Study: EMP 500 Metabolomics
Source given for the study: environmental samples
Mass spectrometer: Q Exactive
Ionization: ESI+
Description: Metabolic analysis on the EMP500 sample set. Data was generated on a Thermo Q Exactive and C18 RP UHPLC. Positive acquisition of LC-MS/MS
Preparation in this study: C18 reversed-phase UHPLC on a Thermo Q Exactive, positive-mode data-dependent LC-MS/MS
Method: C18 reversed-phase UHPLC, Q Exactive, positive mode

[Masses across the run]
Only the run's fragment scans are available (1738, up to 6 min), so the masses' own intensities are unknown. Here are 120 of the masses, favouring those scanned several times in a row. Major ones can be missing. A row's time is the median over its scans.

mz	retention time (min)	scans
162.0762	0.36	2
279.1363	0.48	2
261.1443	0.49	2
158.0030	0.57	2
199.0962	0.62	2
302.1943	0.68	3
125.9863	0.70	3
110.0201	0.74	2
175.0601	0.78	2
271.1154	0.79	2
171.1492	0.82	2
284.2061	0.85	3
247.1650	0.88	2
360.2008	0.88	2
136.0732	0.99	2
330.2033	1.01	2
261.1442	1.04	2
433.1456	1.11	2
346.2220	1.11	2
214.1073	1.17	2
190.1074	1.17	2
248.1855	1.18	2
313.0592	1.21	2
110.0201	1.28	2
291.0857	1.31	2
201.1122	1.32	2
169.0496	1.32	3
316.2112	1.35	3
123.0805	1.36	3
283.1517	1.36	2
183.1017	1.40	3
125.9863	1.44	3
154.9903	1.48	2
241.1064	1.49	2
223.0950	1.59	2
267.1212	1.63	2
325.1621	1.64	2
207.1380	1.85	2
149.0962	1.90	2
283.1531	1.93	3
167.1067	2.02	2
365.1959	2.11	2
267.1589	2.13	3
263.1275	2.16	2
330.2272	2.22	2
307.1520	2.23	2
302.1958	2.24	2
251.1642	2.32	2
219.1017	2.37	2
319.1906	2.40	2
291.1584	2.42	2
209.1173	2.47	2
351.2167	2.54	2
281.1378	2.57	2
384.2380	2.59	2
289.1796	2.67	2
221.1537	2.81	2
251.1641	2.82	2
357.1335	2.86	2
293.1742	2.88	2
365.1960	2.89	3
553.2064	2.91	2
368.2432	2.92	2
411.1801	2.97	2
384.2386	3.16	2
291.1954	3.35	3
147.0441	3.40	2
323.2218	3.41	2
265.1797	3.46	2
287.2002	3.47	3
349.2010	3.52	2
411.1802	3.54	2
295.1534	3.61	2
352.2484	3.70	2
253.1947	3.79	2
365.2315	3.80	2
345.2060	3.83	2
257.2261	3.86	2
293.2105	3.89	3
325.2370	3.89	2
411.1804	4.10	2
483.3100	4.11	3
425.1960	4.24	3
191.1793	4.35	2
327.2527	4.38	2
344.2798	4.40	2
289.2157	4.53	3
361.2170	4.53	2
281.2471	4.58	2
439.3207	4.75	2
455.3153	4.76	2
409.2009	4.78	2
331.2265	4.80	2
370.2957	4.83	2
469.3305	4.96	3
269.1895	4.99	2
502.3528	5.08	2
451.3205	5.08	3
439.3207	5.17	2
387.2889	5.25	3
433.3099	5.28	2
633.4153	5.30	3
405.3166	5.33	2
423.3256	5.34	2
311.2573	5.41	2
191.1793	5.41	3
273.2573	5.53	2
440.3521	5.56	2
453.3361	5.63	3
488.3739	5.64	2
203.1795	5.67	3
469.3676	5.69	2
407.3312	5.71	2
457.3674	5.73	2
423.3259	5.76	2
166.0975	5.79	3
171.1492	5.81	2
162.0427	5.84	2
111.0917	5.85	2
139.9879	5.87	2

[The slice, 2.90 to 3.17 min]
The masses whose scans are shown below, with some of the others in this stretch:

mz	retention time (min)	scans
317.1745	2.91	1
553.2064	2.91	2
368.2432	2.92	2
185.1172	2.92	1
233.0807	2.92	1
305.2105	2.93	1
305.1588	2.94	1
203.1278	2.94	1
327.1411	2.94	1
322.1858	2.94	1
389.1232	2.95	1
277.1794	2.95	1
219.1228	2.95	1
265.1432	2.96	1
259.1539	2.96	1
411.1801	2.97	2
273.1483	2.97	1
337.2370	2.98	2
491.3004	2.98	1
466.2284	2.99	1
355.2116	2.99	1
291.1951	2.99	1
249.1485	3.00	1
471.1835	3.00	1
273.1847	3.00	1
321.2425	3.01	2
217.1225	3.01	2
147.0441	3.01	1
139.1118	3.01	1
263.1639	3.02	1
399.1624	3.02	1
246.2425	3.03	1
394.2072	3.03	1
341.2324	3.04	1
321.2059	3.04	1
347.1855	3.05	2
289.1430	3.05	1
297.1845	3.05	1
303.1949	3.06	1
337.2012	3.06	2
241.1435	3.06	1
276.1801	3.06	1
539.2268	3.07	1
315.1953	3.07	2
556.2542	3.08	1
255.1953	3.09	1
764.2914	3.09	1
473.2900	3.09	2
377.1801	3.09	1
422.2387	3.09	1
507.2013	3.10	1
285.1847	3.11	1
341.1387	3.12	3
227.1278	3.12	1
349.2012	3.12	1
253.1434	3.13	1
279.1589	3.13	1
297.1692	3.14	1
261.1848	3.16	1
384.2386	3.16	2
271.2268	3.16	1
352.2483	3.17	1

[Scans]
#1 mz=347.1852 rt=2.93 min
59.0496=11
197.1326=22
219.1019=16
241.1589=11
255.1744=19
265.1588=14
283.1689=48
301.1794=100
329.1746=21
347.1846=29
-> The ion is C20H27O5+. (p = 1.00).
Peak assignments:
347.1846 = C20H27O5+ precursor
329.1746 = C20H25O4+ (H2O lost)
301.1794 = C19H25O3+ (CH2O2 lost)
283.1689 = C19H23O2+ (CH2O2 + H2O lost)
265.1588 = C19H21O+
255.1744 = C18H23O+ (C2H4O4 lost)
241.1589 = C17H21O+
219.1019 = C13H15O3+
197.1326 = C15H17+
59.0496 = C3H7O+

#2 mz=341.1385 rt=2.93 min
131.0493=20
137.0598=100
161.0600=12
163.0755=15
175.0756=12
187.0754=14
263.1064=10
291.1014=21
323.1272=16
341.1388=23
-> The ion is C20H21O5+. (p = 1.00).
Peak assignments:
341.1388 = C20H21O5+ precursor
323.1272 = C20H19O4+ (H2O lost)
291.1014 = C19H15O3+
263.1064 = C18H15O2+ (C2H6O3 lost)
187.0754 = C12H11O2+
175.0756 = C11H11O2+
163.0755 = C10H11O2+
161.0600 = C10H9O2+
137.0598 = C8H9O2+
131.0493 = C9H7O+

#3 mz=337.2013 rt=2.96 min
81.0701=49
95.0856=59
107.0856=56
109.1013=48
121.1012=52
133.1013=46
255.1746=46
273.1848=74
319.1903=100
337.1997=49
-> The ion is C19H29O5+. (p = 0.96).
Peak assignments:
337.1997 = C19H29O5+ precursor
319.1903 = C19H27O4+ (H2O lost)
273.1848 = C18H25O2+ (CH2O2 + H2O lost)
255.1746 = C18H23O+
109.1013 = C8H13+
107.0856 = C8H11+
95.0856 = C7H11+
81.0701 = C6H9+

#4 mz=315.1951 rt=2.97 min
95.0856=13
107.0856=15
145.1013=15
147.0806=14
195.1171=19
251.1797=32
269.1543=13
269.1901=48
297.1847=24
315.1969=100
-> The ion is C20H27O3+. (p = 1.00). Likely class: Prenol lipids.
Peak assignments:
315.1969 = C20H27O3+ precursor
297.1847 = C20H25O2+ (H2O lost)
269.1901 = C19H25O+ (CH2O2 lost)
269.1543 = C18H21O2+ (C2H6O lost)
251.1797 = C19H23+ (CH2O2 + H2O lost)
195.1171 = C15H15+
147.0806 = C10H11O+
107.0856 = C8H11+
95.0856 = C7H11+

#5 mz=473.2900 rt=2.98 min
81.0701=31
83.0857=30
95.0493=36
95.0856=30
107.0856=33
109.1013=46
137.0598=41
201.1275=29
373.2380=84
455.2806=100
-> The ion is C28H41O6+. (p = 0.99).
Peak assignments:
455.2806 = C28H39O5+ (H2O lost)
373.2380 = C23H33O4+
201.1275 = C14H17O+
137.0598 = C8H9O2+
109.1013 = C8H13+
107.0856 = C8H11+
95.0856 = C7H11+
95.0493 = C6H7O+
83.0857 = C6H11+
81.0701 = C6H9+

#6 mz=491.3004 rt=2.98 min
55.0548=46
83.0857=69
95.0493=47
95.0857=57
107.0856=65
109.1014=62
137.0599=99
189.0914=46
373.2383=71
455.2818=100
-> The ion is C28H43O7+. (p = 0.96).
Peak assignments:
455.2818 = C28H39O5+ (2 H2O lost)
373.2383 = C23H33O4+
189.0914 = C12H13O2+
137.0599 = C8H9O2+
109.1014 = C8H13+
107.0856 = C8H11+
95.0857 = C7H11+
95.0493 = C6H7O+
83.0857 = C6H11+
55.0548 = C4H7+
Structure candidates for C28H42O7 [M+H]+, most likely first:
Hemibrevetoxin B, C=CC=CCCC1OC2CCC3(C)OC4C(O)CC(CC(=C)C=O)OC4CC3OC2CCC1(C)O: 0.13
none of these: 0.87

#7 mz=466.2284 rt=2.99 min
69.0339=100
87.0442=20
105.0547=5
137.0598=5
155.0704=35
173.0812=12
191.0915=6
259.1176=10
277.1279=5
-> Tentatively CC(O)CC(=O)OC(C)CC(=O)OC(C)CC(=O)OC(C)CC(=O)OC(C)CC(=O)O (C20H32O11, [M+NH4]+). (p = 0.67). Likely class: Carboxylic acids and derivatives.
Peak assignments:
277.1279 = C12H21O7+
259.1176 = C12H19O6+
191.0915 = C8H15O5+
173.0812 = C8H13O4+
155.0704 = C8H11O3+
137.0598 = C8H9O2+
105.0547 = C4H9O3+
87.0442 = C4H7O2+
69.0339 = C4H5O+
Structure candidates for C20H32O11 [M+NH4]+, most likely first:
CC(O)CC(=O)OC(C)CC(=O)OC(C)CC(=O)OC(C)CC(=O)OC(C)CC(=O)O: 0.67
none of these: 0.33

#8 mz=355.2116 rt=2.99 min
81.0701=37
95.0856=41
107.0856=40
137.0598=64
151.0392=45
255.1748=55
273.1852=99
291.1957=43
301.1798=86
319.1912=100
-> The ion is C19H31O6+. This ion alone may not settle the call. (p = 0.97).
Peak assignments:
319.1912 = C19H27O4+ (2 H2O lost)
301.1798 = C19H25O3+ (3 H2O lost)
291.1957 = C18H27O3+ (CH2O2 + H2O lost)
273.1852 = C18H25O2+
255.1748 = C18H23O+
151.0392 = C8H7O3+
137.0598 = C8H9O2+
107.0856 = C8H11+
95.0856 = C7H11+
81.0701 = C6H9+

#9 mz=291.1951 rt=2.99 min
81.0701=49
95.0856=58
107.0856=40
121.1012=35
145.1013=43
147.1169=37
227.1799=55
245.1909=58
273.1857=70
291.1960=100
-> The ion is C18H27O3+. (p = 1.00).
Peak assignments:
291.1960 = C18H27O3+ precursor
273.1857 = C18H25O2+ (H2O lost)
245.1909 = C17H25O+ (CH2O2 lost)
227.1799 = C17H23+ (CH2O2 + H2O lost)
107.0856 = C8H11+
95.0856 = C7H11+
81.0701 = C6H9+

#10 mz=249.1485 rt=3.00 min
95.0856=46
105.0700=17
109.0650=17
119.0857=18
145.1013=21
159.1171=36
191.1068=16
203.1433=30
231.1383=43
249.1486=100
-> The ion is C15H21O3+. (p = 1.00).
Peak assignments:
249.1486 = C15H21O3+ precursor
231.1383 = C15H19O2+ (H2O lost)
203.1433 = C14H19O+ (CH2O2 lost)
191.1068 = C12H15O2+ (C3H6O lost)
119.0857 = C9H11+
109.0650 = C7H9O+
105.0700 = C8H9+
95.0856 = C7H11+

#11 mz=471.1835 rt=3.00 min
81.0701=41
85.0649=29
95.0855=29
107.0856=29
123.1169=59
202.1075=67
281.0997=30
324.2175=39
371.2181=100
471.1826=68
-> Elutes with scan 7, and together they fit one molecule, C20H32O11, as [M+NH4]+ there and [M+Na]+ here. So this ion is probably C20H32NaO11+.
Peak assignments:
471.1826 = C20H32NaO11+ precursor
281.0997 = C12H18NaO6+
107.0856 = C8H11+
95.0855 = C7H11+
85.0649 = C5H9O+
81.0701 = C6H9+

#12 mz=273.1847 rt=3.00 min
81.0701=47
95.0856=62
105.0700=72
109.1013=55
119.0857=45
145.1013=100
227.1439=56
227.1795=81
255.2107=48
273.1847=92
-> The ion is C18H25O2+. (p = 1.00).
Peak assignments:
273.1847 = C18H25O2+ precursor
227.1795 = C17H23+ (CH2O2 lost)
227.1439 = C16H19O+ (C2H6O lost)
119.0857 = C9H11+
109.1013 = C8H13+
105.0700 = C8H9+
95.0856 = C7H11+
81.0701 = C6H9+

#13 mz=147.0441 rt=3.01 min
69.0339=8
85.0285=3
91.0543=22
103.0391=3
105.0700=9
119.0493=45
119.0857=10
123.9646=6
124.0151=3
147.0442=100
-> The ion is C9H7O2+. (p = 1.00).
Peak assignments:
147.0442 = C9H7O2+ precursor
119.0493 = C8H7O+ (CO lost)
91.0543 = C7H7+ (C2O2 lost)

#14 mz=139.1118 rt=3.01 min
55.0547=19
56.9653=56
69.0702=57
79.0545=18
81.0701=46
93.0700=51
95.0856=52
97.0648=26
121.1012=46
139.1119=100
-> The ion is C9H15O+. (p = 1.00).
Peak assignments:
139.1119 = C9H15O+ precursor
97.0648 = C6H9O+ (C3H6 lost)
95.0856 = C7H11+ (C2H4O lost)
93.0700 = C7H9+ (C2H6O lost)
81.0701 = C6H9+ (C3H6O lost)
79.0545 = C6H7+ (C3H8O lost)
69.0702 = C5H9+ (C4H6O lost)
55.0547 = C4H7+ (C5H8O lost)

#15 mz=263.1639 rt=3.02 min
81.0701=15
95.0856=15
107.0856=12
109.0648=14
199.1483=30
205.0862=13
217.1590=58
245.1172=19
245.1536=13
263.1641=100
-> C16H23O3+; most likely C16H22O3 as [M+H]+. No structure assigned. (p = 0.90).
Peak assignments:
263.1641 = C16H23O3+ precursor
245.1536 = C16H21O2+ (H2O lost)
217.1590 = C15H21O+ (CH2O2 lost)
205.0862 = C12H13O3+ (C4H10 lost)
199.1483 = C15H19+ (CH2O2 + H2O lost)
109.0648 = C7H9O+
107.0856 = C8H11+
95.0856 = C7H11+
81.0701 = C6H9+

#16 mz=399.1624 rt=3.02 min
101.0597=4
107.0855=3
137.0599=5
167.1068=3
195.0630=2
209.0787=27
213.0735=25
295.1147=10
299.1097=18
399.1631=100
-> C17H28NaO9+; most likely C17H28O9 as [M+Na]+. No structure assigned. (p = 0.96). Likely class: Carboxylic acids and derivatives.
Peak assignments:
399.1631 = C17H28NaO9+ precursor
299.1097 = C12H20NaO7+
295.1147 = C13H20NaO6+
213.0735 = C8H14NaO5+
209.0787 = C9H14NaO4+
195.0630 = C8H12NaO4+
167.1068 = C10H15O2+
137.0599 = C8H9O2+
107.0855 = C8H11+
101.0597 = C5H9O2+
Structure candidates for C17H28O9 [M+Na]+, most likely first:
COC(=O)CC(C)OC(=O)CC(C)OC(=O)CC(C)OC(=O)CC(C)O (in silico): 0.15
none of these: 0.85

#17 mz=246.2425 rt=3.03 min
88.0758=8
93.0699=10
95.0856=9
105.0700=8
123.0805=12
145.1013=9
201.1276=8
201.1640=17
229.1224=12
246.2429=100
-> Best ion formula, uncertain: C14H32NO2+.

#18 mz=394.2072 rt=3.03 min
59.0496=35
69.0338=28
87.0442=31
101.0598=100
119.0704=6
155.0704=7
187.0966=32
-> Appears at about the same time as scan 16, and the two masses fit one molecule, C17H28O9, as [M+Na]+ there and [M+NH4]+ here. The ion is then C17H32NO9+.
Peak assignments:
187.0966 = C9H15O4+
155.0704 = C8H11O3+
119.0704 = C5H11O3+
101.0598 = C5H9O2+
87.0442 = C4H7O2+
69.0338 = C4H5O+
59.0496 = C3H7O+
Structure candidates for C17H28O9 [M+NH4]+, most likely first:
COC(=O)CC(C)OC(=O)CC(C)OC(=O)CC(C)OC(=O)CC(C)O (in silico): 0.13
none of these: 0.87

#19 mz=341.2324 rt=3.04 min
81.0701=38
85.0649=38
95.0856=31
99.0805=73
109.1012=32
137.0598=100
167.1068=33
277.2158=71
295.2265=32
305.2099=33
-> The ion is C19H33O5+. (p = 0.97).
Peak assignments:
305.2099 = C19H29O3+ (2 H2O lost)
295.2265 = C18H31O3+ (CH2O2 lost)
277.2158 = C18H29O2+ (CH2O2 + H2O lost)
167.1068 = C10H15O2+
137.0598 = C8H9O2+
109.1012 = C8H13+
99.0805 = C6H11O+
95.0856 = C7H11+
85.0649 = C5H9O+
81.0701 = C6H9+

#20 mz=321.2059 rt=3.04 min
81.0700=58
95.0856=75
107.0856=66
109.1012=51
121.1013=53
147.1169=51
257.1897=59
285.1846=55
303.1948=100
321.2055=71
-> The ion is C19H29O4+. (p = 1.00).
Peak assignments:
321.2055 = C19H29O4+ precursor
303.1948 = C19H27O3+ (H2O lost)
285.1846 = C19H25O2+ (2 H2O lost)
257.1897 = C18H25O+ (CH2O2 + H2O lost)
109.1012 = C8H13+
107.0856 = C8H11+
95.0856 = C7H11+
81.0700 = C6H9+

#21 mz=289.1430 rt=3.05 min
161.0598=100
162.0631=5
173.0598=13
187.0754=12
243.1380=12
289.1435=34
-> The ion is C17H21O4+. (p = 1.00). Likely class: Prenol lipids.
Peak assignments:
289.1435 = C17H21O4+ precursor
243.1380 = C16H19O2+ (CH2O2 lost)
187.0754 = C12H11O2+
173.0598 = C11H9O2+
161.0598 = C10H9O2+

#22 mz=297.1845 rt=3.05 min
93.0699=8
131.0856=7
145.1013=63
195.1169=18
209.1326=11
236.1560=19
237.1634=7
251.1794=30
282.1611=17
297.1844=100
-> The ion is C20H25O2+. (p = 1.00). Likely class: Prenol lipids.
Peak assignments:
297.1844 = C20H25O2+ precursor
282.1611 = C19H22O2+•
251.1794 = C19H23+ (CH2O2 lost)
237.1634 = C18H21+ (C2H4O2 lost)
236.1560 = C18H20+•
209.1326 = C16H17+ (C4H8O2 lost)
195.1169 = C15H15+
93.0699 = C7H9+

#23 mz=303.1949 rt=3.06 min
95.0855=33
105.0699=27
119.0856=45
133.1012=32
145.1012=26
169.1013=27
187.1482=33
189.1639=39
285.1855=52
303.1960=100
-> The ion is C19H27O3+. (p = 0.99).
Peak assignments:
303.1960 = C19H27O3+ precursor
285.1855 = C19H25O2+ (H2O lost)
189.1639 = C14H21+
187.1482 = C14H19+
169.1013 = C13H13+
119.0856 = C9H11+
105.0699 = C8H9+
95.0855 = C7H11+

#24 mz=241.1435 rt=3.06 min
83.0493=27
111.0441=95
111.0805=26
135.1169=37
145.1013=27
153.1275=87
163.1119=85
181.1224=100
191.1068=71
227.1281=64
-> The ion is C13H21O4+. (p = 0.99).
Peak assignments:
227.1281 = C12H19O4+ (CH2 lost)
191.1068 = C12H15O2+
181.1224 = C11H17O2+ (C2H4O2 lost)
163.1119 = C11H15O+ (C2H6O3 lost)
153.1275 = C10H17O+ (C3H4O3 lost)
111.0805 = C7H11O+
111.0441 = C6H7O2+
83.0493 = C5H7O+

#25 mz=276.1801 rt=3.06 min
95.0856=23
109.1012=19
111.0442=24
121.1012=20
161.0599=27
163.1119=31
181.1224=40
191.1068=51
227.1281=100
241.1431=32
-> C13H26NO5+; most likely C13H22O5 as [M+NH4]+. No structure assigned. (p = 0.96).
Peak assignments:
241.1431 = C13H21O4+ (H2O + NH3 lost)
227.1281 = C12H19O4+
191.1068 = C12H15O2+
181.1224 = C11H17O2+
163.1119 = C11H15O+
111.0442 = C6H7O2+
109.1012 = C8H13+
95.0856 = C7H11+

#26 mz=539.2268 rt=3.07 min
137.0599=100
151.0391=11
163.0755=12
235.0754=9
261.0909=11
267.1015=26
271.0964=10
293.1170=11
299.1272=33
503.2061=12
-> C30H35O9+; most likely C30H34O9 as [M+H]+. No structure assigned. (p = 0.91).
Peak assignments:
503.2061 = C30H31O7+ (2 H2O lost)
299.1272 = C18H19O4+
293.1170 = C19H17O3+
271.0964 = C16H15O4+
267.1015 = C17H15O3+
261.0909 = C18H13O2+
235.0754 = C16H11O2+
163.0755 = C10H11O2+
151.0391 = C8H7O3+
137.0599 = C8H9O2+

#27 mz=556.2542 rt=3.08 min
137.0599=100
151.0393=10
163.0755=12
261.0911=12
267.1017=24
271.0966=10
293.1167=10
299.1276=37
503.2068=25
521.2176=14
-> Comes out with scan 26, and the two masses fit one molecule, C30H34O9, as [M+H]+ there and [M+NH4]+ here. That would make the ion C30H38NO9+.
Peak assignments:
521.2176 = C30H33O8+ (H2O + NH3 lost)
503.2068 = C30H31O7+ (2 H2O + NH3 lost)
299.1276 = C18H19O4+
293.1167 = C19H17O3+
271.0966 = C16H15O4+
267.1017 = C17H15O3+
261.0911 = C18H13O2+
163.0755 = C10H11O2+
151.0393 = C8H7O3+
137.0599 = C8H9O2+

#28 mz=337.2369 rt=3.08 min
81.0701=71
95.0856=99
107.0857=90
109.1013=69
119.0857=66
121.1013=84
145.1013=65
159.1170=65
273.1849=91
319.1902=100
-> The ion is C20H33O4+. (p = 1.00).
Peak assignments:
273.1849 = C18H25O2+
119.0857 = C9H11+
109.1013 = C8H13+
107.0857 = C8H11+
95.0856 = C7H11+
81.0701 = C6H9+
Structure candidates for C20H32O4 [M+H]+, most likely first:
CC1(C(=O)O)CCCC2(C)C3CCC4CC3(CCC12)CC4(O)CO: 0.06
Dihydroflexibilide, CC1=CCCC(C)(O)C2CC(CCC3(C)OC3CC1)C(C)C(=O)O2: 0.06
none of these: 0.88

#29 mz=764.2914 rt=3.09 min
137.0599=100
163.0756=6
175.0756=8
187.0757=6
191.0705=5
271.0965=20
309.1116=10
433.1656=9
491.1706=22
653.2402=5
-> [M+NH4]+ of C40H42O14; a weak lead is COc1cc(CC2COC(=O)C2(O)Cc2cc(OC)c(O)c(-c3cc(CC4COC(=O)C4(O)Cc4ccc(O)c(OC)c4)cc(OC)c3O)c2)ccc1O or something close to it. (p = 0.51). Likely class: Furanoid lignans.
Peak assignments:
653.2402 = C38H37O10+
491.1706 = C28H27O8+
433.1656 = C26H25O6+
309.1116 = C19H17O4+
271.0965 = C16H15O4+
191.0705 = C11H11O3+
187.0757 = C12H11O2+
175.0756 = C11H11O2+
163.0756 = C10H11O2+
137.0599 = C8H9O2+

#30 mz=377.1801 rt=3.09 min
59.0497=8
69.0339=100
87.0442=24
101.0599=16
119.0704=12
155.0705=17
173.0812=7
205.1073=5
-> Comes out with scan 16, and together they fit one molecule, C17H28O9, as [M+Na]+ there and [M+H]+ here. That would make the ion C17H29O9+.
Peak assignments:
205.1073 = C9H17O5+
173.0812 = C8H13O4+
155.0705 = C8H11O3+
119.0704 = C5H11O3+
101.0599 = C5H9O2+
87.0442 = C4H7O2+
69.0339 = C4H5O+
59.0497 = C3H7O+

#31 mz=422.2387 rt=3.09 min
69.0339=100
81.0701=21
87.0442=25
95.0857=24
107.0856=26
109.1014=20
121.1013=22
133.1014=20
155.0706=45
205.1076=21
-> Best ion formula, uncertain: C19H36NO9+. (p = 0.86).
Peak assignments:
205.1076 = C9H17O5+
155.0706 = C8H11O3+
109.1014 = C8H13+
107.0856 = C8H11+
95.0857 = C7H11+
87.0442 = C4H7O2+
81.0701 = C6H9+
69.0339 = C4H5O+

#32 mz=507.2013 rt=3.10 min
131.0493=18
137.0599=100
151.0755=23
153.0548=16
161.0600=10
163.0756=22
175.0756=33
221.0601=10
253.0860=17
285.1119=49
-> C29H31O8+; most likely C29H30O8 as [M+H]+. No structure assigned. (p = 0.92).
Peak assignments:
285.1119 = C17H17O4+
253.0860 = C16H13O3+
221.0601 = C15H9O2+
175.0756 = C11H11O2+
163.0756 = C10H11O2+
161.0600 = C10H9O2+
153.0548 = C8H9O3+
151.0755 = C9H11O2+
137.0599 = C8H9O2+
131.0493 = C9H7O+

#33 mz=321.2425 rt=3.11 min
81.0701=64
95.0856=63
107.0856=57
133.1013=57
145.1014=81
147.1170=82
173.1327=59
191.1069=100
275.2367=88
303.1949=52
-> The ion is C20H33O3+. (p = 1.00). Likely class: Prenol lipids.
Peak assignments:
275.2367 = C19H31O+ (CH2O2 lost)
191.1069 = C12H15O2+
107.0856 = C8H11+
95.0856 = C7H11+
81.0701 = C6H9+

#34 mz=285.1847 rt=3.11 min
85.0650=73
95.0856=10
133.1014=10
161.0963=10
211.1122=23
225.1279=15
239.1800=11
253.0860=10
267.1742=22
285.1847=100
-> The ion is C19H25O2+. (p = 1.00).
Peak assignments:
285.1847 = C19H25O2+ precursor
267.1742 = C19H23O+ (H2O lost)
239.1800 = C18H23+ (CH2O2 lost)
225.1279 = C16H17O+ (C3H8O lost)
211.1122 = C15H15O+ (C4H10O lost)
161.0963 = C11H13O+
95.0856 = C7H11+
85.0650 = C5H9O+

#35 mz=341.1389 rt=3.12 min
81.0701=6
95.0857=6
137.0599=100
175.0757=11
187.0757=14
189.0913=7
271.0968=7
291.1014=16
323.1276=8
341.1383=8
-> The ion is C20H21O5+. (p = 1.00).
Peak assignments:
341.1383 = C20H21O5+ precursor
323.1276 = C20H19O4+ (H2O lost)
291.1014 = C19H15O3+
271.0968 = C16H15O4+ (C4H6O lost)
189.0913 = C12H13O2+
187.0757 = C12H11O2+
175.0757 = C11H11O2+
137.0599 = C8H9O2+
95.0857 = C7H11+
81.0701 = C6H9+
Structure candidates, most likely first:
pinoresinol, COc1cc(C2OCC3C(c4ccc(O)c(OC)c4)OCC23)ccc1O as [M+H-H2O]+: 0.23
COc1cc(C2OCC3C(c4ccc5c(c4)CO5)OCC23)ccc1O as [M+H]+: 0.03
none of these: 0.74

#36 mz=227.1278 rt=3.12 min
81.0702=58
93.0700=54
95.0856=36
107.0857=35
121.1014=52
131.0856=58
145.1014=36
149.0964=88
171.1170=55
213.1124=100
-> C12H19O4+; most likely C12H18O4 as [M+H]+. No structure assigned. (p = 0.91).
Peak assignments:
213.1124 = C11H17O4+ (CH2 lost)
149.0964 = C10H13O+ (C2H6O3 lost)
107.0857 = C8H11+
95.0856 = C7H11+
93.0700 = C7H9+
81.0702 = C6H9+

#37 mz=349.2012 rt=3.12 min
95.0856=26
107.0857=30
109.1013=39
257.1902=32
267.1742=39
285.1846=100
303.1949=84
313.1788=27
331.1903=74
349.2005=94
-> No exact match. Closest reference: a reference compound, C=CC1(C)CC(O)C2(CCC3C(C)(C(=O)O)CCCC3(C)C2=O)C1 ([M+H]+ 335.2217), shifted by +13.9793 (+O -H2). Likely C20H28O5, observed as [M+H]+. The formula is firmer than the structure.
Peak assignments:
349.2005 = C20H29O5+ precursor
331.1903 = C20H27O4+ (H2O lost)
313.1788 = C20H25O3+ (2 H2O lost)
303.1949 = C19H27O3+ (CH2O2 lost)
285.1846 = C19H25O2+ (CH2O2 + H2O lost)
267.1742 = C19H23O+
257.1902 = C18H25O+ (C2H4O4 lost)
109.1013 = C8H13+
107.0857 = C8H11+

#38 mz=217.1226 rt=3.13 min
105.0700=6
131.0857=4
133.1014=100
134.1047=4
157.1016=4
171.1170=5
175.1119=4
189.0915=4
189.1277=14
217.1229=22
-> The ion is C14H17O2+. (p = 1.00).
Peak assignments:
217.1229 = C14H17O2+ precursor
189.1277 = C13H17O+ (CO lost)
189.0915 = C12H13O2+ (C2H4 lost)
175.1119 = C12H15O+ (C2H2O lost)
171.1170 = C13H15+ (CH2O2 lost)
157.1016 = C12H13+ (C2H4O2 lost)
105.0700 = C8H9+

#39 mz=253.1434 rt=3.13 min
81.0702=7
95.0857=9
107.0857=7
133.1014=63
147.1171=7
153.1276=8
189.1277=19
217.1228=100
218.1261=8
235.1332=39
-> C14H21O4+; most likely C14H20O4 as [M+H]+. No structure assigned. (p = 0.92).
Peak assignments:
235.1332 = C14H19O3+ (H2O lost)
217.1228 = C14H17O2+ (2 H2O lost)
189.1277 = C13H17O+ (CH2O2 + H2O lost)
153.1276 = C10H17O+
107.0857 = C8H11+
95.0857 = C7H11+
81.0702 = C6H9+
Structure candidates for C14H20O4 [M+H]+, most likely first:
2-[3-(carboxymethyl)-1-adamantyl]acetic acid, O=C(O)CC12CC3CC(C1)CC(CC(=O)O)(C3)C2: 0.08
CC1CCC2CC(=O)OC3OC4(C)CCC1C23O4: 0.03
none of these: 0.89

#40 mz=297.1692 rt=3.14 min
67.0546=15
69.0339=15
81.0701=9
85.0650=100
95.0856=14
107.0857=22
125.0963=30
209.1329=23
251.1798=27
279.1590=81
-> The ion is C16H25O5+. (p = 0.99).
Peak assignments:
279.1590 = C16H23O4+ (H2O lost)
125.0963 = C8H13O+
107.0857 = C8H11+
95.0856 = C7H11+
85.0650 = C5H9O+
81.0701 = C6H9+
69.0339 = C4H5O+
67.0546 = C5H7+

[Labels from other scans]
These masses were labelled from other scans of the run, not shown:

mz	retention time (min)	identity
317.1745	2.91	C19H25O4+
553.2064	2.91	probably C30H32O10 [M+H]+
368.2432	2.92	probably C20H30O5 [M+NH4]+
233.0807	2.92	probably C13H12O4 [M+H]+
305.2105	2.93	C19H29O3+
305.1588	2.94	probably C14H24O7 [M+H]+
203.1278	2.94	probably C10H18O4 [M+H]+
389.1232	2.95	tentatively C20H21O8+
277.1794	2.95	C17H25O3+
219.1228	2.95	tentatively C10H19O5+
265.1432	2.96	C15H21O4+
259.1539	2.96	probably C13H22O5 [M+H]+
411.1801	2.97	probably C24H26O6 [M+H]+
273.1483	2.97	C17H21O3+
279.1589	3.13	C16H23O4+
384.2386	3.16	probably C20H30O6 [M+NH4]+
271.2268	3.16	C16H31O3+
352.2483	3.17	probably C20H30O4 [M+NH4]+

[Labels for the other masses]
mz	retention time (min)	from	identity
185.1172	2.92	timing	probably [M+H-H2O]+ of the molecule that gives 203.1278 (C10H18O4)
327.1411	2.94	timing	probably [M+Na]+ of the molecule that gives 305.1588 (C14H24O7)
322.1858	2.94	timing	probably [M+NH4]+ of the molecule that gives 305.1588 (C14H24O7)
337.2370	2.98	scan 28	C20H33O4+
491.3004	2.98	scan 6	C28H43O7+
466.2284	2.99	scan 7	tentatively CC(O)CC(=O)OC(C)CC(=O)OC(C)CC(=O)OC(C)CC(=O)OC(C)CC(=O)O, C20H32O11 [M+NH4]+
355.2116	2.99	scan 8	probably C19H31O6+
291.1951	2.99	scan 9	C18H27O3+
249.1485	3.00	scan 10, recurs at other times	C15H21O3+ (perhaps background, or a peak's tail)
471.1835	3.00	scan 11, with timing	probably [M+Na]+ of the molecule that gives 466.2284 (C20H32O11)
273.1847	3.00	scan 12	C18H25O2+
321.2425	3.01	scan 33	C20H33O3+
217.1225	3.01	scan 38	C14H17O2+
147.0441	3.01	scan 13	C9H7O2+
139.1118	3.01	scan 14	C9H15O+
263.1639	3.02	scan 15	probably C16H22O3 [M+H]+
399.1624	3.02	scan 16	probably C17H28O9 [M+Na]+
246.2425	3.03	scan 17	tentatively C14H32NO2+
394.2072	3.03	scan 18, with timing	probably [M+NH4]+ of the molecule that gives 399.1624 (C17H28O9)
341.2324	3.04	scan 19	C19H33O5+
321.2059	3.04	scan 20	C19H29O4+
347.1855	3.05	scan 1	C20H27O5+
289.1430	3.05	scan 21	C17H21O4+
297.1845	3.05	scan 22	C20H25O2+
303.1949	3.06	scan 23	C19H27O3+
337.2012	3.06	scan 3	C19H29O5+
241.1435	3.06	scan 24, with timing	probably [M+H-H2O]+ of the molecule that gives 276.1801 (C13H22O5)
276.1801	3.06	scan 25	probably C13H22O5 [M+NH4]+
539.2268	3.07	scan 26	probably C30H34O9 [M+H]+
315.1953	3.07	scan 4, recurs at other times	C20H27O3+ (perhaps background, or a peak's tail)
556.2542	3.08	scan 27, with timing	probably [M+NH4]+ of the molecule that gives 539.2268 (C30H34O9)
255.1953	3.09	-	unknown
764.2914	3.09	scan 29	tentatively COc1cc(CC2COC(=O)C2(O)Cc2cc(OC)c(O)c(-c3cc(CC4COC(=O)C4(O)Cc4ccc(O)c(OC)c4)cc(OC)c3O)c2)ccc1O or an isomer, C40H42O14 [M+NH4]+
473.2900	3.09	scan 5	C28H41O6+
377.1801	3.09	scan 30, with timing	probably [M+H]+ of the molecule that gives 399.1624 (C17H28O9)
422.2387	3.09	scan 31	tentatively C19H36NO9+
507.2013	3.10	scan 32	probably C29H30O8 [M+H]+
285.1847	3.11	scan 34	C19H25O2+
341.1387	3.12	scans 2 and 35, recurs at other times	C20H21O5+ (perhaps background, or a peak's tail)
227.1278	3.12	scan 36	probably C12H18O4 [M+H]+
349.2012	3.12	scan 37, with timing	probably [M+H-H2O]+ of the molecule that gives 384.2386 (C20H30O6)
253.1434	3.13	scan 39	probably C14H20O4 [M+H]+
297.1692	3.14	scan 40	C16H25O5+
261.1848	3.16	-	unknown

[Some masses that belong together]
- At 2.94 min, 3 masses probably come from one molecule, C14H24O7: 305.1588 [M+H]+, 327.1411 [M+Na]+ and 322.1858 [M+NH4]+.
- At 2.94 min, 2 masses probably come from one molecule, C10H18O4: 203.1278 [M+H]+ and 185.1172 [M+H-H2O]+.
- At 2.99 min, 2 masses probably come from one molecule, tentatively CC(O)CC(=O)OC(C)CC(=O)OC(C)CC(=O)OC(C)CC(=O)OC(C)CC(=O)O (C20H32O11): 466.2284 [M+NH4]+ and 471.1835 [M+Na]+.
- At 3.02 min, 3 masses probably come from one molecule, C17H28O9: 399.1624 [M+Na]+, 377.1801 [M+H]+ and 394.2072 [M+NH4]+.
- At 3.06 min, 2 masses probably come from one molecule, C13H22O5: 276.1801 [M+NH4]+ and 241.1435 [M+H-H2O]+.
- At 3.07 min, 2 masses probably come from one molecule, C30H34O9: 539.2268 [M+H]+ and 556.2542 [M+NH4]+.
- At 3.16 min, 2 masses probably come from one molecule, C20H30O6: 384.2386 [M+NH4]+ and 349.2012 [M+H-H2O]+.